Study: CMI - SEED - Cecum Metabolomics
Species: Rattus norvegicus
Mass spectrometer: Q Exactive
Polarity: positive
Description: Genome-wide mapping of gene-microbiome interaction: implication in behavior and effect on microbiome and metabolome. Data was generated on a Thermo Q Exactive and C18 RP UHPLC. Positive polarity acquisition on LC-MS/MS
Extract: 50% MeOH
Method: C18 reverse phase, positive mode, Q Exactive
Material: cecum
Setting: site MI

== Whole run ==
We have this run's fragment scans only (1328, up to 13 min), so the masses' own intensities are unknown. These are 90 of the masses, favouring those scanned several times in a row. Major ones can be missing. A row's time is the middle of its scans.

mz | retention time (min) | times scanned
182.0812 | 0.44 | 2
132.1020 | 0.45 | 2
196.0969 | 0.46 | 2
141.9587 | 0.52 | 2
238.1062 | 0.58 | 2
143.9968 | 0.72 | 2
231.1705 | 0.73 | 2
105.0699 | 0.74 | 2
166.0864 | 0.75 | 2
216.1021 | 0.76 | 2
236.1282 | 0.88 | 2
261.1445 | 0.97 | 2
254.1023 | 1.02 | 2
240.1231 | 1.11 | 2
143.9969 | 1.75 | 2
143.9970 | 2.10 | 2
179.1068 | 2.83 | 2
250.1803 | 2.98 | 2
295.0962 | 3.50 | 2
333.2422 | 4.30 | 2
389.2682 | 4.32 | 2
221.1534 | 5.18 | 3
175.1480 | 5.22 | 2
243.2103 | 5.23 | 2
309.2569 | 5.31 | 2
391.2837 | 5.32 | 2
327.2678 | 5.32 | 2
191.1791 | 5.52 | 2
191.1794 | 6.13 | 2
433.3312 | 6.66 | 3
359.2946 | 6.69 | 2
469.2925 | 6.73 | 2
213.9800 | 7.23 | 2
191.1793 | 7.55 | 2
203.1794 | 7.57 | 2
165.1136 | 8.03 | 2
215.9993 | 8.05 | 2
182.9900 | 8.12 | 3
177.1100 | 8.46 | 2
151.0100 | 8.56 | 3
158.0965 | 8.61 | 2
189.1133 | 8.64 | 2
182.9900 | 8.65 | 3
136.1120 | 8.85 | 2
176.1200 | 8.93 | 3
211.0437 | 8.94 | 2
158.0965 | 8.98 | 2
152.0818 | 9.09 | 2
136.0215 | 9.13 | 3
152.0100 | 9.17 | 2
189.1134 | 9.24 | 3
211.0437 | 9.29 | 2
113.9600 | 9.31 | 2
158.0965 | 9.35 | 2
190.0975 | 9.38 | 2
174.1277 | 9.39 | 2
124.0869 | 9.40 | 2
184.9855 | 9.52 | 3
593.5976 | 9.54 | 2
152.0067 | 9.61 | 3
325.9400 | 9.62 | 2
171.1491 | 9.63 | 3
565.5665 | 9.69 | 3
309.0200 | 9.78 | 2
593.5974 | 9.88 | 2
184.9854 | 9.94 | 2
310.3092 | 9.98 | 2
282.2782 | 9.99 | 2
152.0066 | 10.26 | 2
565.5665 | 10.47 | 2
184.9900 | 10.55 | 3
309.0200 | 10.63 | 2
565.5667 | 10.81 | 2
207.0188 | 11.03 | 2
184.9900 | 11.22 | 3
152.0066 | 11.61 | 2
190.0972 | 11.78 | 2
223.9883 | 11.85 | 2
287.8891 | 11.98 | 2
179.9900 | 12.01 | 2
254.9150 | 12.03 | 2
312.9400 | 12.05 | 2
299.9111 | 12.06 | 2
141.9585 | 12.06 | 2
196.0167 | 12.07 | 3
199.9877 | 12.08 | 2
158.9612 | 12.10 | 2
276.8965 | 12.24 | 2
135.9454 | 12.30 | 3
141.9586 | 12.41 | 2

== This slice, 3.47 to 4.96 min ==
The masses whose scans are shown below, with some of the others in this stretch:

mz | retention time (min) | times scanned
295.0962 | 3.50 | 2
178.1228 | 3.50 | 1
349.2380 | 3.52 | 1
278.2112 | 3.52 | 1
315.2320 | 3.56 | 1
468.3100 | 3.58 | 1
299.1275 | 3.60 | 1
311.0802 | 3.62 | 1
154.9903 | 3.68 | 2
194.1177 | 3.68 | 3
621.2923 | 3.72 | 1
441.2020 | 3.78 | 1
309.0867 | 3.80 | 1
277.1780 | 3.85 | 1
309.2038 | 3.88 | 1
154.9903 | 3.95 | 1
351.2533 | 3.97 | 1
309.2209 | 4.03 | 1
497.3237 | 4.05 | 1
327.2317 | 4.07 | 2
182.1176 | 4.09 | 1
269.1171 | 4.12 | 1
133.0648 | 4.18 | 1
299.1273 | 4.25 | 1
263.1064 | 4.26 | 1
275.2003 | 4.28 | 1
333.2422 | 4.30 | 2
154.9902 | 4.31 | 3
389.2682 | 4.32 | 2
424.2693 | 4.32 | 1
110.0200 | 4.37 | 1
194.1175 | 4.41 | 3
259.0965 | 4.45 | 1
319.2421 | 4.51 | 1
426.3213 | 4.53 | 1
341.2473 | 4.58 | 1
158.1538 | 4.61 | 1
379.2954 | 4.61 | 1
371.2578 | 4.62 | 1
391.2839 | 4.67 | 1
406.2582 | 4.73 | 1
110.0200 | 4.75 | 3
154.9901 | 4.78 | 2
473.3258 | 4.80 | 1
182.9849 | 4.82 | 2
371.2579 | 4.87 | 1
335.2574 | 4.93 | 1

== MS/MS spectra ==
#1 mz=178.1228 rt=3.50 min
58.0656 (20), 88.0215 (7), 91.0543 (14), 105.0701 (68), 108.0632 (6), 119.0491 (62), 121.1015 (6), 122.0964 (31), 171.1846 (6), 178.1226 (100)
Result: Mass differences fit C3H9N to 119.0491. Assigned ions: 122.0964 C8H12N+, 121.1015 C9H13+, 119.0491 C8H7O+, 105.0701 C8H9+, 91.0543 C7H7+, 58.0656 C3H8N+. [M+H]+ of C11H15NO, probably N-Phenethylpropionamide, CCC(=O)NCCc1ccccc1. Confidence 0.73.
Chance of each structure for C11H15NO [M+H]+:
0.73 N-Phenethylpropionamide, CCC(=O)NCCc1ccccc1
0.27 something else

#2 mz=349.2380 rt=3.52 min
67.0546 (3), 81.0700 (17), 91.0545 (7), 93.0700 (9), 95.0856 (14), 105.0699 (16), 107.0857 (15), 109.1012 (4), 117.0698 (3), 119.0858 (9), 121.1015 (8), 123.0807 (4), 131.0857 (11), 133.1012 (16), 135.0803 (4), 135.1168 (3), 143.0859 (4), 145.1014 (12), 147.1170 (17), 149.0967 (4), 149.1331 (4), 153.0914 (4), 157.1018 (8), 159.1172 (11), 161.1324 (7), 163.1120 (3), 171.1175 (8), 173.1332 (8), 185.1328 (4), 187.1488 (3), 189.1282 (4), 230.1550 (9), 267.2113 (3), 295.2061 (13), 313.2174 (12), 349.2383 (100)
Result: Mass differences fit 2 H2O to 313.2174, 3 H2O to 295.2061. Fragment formulas: 147.1170 C11H15+, 81.0700 C6H9+. Tentatively Alfadolone, CC12CC(=O)C3C(CCC4CC(O)CCC43C)C1CCC2C(=O)CO or a related isomer (C21H32O4, [M+H]+). Confidence 0.66.
Chance of each structure for C21H32O4 [M+H]+:
0.45 Alfadolone, CC12CC(=O)C3C(CCC4CC(O)CCC43C)C1CCC2C(=O)CO
0.20 CC(=O)C1(O)CCC2C3CCC4CC(O)CCC4(C)C3C(=O)CC21C
0.07 CC(=O)C1CCC2C3CCC4CC(O)C(O)CC4(C)C3C(=O)CC12C
0.28 something else

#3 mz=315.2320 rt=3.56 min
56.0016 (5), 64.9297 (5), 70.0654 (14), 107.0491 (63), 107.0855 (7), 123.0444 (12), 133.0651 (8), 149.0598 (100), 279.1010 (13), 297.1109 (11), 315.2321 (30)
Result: Small ions: 123.0444 C7H7O2+, 107.0855 C8H11+, 107.0491 C7H7O+, 70.0654 C4H8N+. No formula scored well. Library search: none.

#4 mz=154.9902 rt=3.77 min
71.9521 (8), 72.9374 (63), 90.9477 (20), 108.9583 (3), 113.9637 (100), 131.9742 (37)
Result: Reads as inorganic or metal-containing ion. Confidence 0.80.

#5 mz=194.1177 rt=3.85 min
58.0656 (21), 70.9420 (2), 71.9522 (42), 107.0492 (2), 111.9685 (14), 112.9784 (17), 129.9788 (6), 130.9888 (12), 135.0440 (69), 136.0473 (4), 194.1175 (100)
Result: Mass differences fit C3H9N to 135.0440. Peaks explained: 135.0440 C8H7O2+, 58.0656 C3H8N+. C11H16NO2+; most likely C11H16NO2 as [M]+. No structure assigned. Confidence 0.81.
Chance of each structure for C11H16NO2 [M]+:
0.48 (4-carboxyphenyl)methyl-trimethylazanium, C[N+](C)(C)Cc1ccc(C(=O)O)cc1
0.03 (3-carboxyphenyl)methyl-trimethylazanium, C[N+](C)(C)Cc1cccc(C(=O)O)c1
0.49 something else

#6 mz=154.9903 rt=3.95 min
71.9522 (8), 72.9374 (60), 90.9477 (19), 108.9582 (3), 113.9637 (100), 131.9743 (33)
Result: Reads as inorganic or metal-containing ion. Confidence 0.80.

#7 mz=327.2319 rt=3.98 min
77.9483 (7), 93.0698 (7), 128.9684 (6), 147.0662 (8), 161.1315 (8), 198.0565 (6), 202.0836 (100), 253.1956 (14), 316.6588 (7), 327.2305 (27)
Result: Composition C22H31O2+; not identified further. This scan alone may not settle the call.

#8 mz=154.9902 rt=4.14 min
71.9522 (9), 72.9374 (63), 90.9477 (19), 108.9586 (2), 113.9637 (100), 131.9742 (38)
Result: Reads as inorganic or metal-containing ion. Confidence 0.80.

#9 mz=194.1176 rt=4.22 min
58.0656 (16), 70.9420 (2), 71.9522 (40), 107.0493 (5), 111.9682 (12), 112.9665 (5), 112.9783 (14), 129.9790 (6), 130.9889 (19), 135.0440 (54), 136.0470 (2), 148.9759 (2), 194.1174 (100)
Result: Mass differences fit C3H9N to 135.0440. Fragments: 135.0440 C8H7O2+, 107.0493 C7H7O+, 58.0656 C3H8N+. C11H16NO2+; most likely C11H16NO2 as [M]+. No structure assigned.

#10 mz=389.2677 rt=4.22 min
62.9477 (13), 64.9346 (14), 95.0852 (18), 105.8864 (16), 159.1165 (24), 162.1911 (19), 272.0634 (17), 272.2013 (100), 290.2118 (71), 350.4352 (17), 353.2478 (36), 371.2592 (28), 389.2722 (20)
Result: Mass differences fit 2 H2O to 353.2478. Composition C24H37O4+; not identified further. This scan alone may not settle the call. Much of the strong signal is not assigned to this ion.

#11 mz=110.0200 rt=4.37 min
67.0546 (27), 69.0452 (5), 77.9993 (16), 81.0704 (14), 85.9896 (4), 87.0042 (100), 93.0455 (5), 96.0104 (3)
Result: No formula scored well. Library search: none.

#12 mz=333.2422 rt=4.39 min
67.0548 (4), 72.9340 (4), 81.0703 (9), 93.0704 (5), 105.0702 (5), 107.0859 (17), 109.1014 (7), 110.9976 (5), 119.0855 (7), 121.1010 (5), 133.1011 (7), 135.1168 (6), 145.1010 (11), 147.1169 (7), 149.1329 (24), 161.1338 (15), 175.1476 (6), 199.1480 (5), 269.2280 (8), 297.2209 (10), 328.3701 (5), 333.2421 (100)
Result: Mass differences fit 2 H2O to 297.2209. Fragment formulas: 149.1329 C11H17+, 107.0859 C8H11+. C21H33O3+; most likely C21H32O3 as [M+H]+. No structure assigned. Confidence 0.88. Class: Steroids and steroid derivatives.

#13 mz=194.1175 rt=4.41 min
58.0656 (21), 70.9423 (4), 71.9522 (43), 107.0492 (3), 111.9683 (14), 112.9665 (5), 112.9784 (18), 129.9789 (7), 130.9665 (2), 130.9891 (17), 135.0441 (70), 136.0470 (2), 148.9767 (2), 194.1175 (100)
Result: Mass differences fit C3H9N to 135.0441. Fragment formulas: 135.0441 C8H7O2+, 58.0656 C3H8N+. C11H16NO2+; most likely C11H16NO2 as [M]+. No structure assigned.

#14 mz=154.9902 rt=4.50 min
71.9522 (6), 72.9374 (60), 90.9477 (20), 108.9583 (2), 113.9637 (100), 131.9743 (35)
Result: Reads as inorganic or metal-containing ion. Confidence 0.80.

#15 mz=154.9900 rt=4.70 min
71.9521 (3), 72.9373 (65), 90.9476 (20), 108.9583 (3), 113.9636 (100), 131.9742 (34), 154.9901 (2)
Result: Reads as inorganic or metal-containing ion. Confidence 0.80.

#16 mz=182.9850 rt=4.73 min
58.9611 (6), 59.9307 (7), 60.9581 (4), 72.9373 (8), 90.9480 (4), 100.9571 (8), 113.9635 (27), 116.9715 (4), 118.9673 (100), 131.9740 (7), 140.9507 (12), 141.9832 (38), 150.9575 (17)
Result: Reads as inorganic or metal-containing ion. Confidence 0.80.

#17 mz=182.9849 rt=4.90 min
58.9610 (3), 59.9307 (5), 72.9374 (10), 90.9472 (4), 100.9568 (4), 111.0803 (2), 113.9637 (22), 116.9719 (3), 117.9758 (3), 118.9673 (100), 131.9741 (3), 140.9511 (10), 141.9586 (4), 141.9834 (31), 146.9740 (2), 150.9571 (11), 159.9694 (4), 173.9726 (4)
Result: Reads as inorganic or metal-containing ion. Confidence 0.80.

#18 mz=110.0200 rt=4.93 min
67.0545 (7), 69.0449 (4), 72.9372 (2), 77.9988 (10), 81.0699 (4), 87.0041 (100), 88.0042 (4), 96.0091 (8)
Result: Reads as inorganic or metal-containing ion. This scan alone may not settle the call. Confidence 0.90.

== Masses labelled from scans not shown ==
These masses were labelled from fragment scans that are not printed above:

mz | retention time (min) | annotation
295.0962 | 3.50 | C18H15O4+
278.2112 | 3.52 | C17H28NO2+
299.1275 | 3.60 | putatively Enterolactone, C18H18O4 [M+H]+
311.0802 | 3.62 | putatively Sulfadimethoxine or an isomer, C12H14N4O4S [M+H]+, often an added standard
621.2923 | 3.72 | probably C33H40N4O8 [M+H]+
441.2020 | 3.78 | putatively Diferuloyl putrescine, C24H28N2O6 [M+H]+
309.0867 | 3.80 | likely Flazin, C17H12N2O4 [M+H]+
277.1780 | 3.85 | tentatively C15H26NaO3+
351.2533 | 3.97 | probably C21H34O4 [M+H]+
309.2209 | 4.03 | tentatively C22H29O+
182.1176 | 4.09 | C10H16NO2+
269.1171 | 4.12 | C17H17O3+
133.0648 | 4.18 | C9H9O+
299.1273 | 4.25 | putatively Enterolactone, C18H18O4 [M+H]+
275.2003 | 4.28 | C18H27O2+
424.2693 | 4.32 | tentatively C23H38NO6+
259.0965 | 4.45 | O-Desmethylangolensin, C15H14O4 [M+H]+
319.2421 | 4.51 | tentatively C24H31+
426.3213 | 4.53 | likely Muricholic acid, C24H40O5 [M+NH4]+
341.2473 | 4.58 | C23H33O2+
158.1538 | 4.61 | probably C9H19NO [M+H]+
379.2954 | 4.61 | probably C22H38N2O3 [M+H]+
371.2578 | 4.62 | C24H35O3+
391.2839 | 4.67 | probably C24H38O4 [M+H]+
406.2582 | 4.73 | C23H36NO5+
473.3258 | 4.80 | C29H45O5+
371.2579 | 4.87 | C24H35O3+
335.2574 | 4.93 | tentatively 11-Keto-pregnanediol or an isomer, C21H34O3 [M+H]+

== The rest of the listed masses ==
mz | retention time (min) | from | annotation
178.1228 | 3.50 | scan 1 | likely N-Phenethylpropionamide, C11H15NO [M+H]+
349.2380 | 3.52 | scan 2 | tentatively Alfadolone or an isomer, C21H32O4 [M+H]+
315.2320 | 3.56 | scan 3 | unassigned
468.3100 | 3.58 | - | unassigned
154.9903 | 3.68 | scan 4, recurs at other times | probably an inorganic or metal-containing ion (perhaps background, or a peak's tail)
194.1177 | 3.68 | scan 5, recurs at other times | probably C11H16NO2 [M]+ (perhaps background, or a peak's tail)
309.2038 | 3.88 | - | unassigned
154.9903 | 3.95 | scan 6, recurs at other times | probably an inorganic or metal-containing ion (perhaps background, or a peak's tail)
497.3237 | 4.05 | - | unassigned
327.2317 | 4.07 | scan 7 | probably C22H31O2+
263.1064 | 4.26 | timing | probably [M+H-2H2O]+ of the molecule that gives 299.1273 (putatively Enterolactone)
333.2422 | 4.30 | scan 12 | probably C21H32O3 [M+H]+
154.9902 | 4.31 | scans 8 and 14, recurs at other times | probably an inorganic or metal-containing ion (perhaps background, or a peak's tail)
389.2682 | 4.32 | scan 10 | probably C24H37O4+ (the spectrum may be mixed)
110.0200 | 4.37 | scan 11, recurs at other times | unassigned (perhaps background, or a peak's tail)
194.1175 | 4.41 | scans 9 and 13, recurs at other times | probably C11H16NO2 [M]+ (perhaps background, or a peak's tail)
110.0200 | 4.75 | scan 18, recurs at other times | probably an inorganic or metal-containing ion (perhaps background, or a peak's tail)
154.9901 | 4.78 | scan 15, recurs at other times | probably an inorganic or metal-containing ion (perhaps background, or a peak's tail)
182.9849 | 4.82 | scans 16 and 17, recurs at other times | probably an inorganic or metal-containing ion (perhaps background, or a peak's tail)

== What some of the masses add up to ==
- At 4.25 min, 2 masses probably come from one molecule, putatively Enterolactone (C18H18O4): 299.1273 [M+H]+ and 263.1064 [M+H-2H2O]+.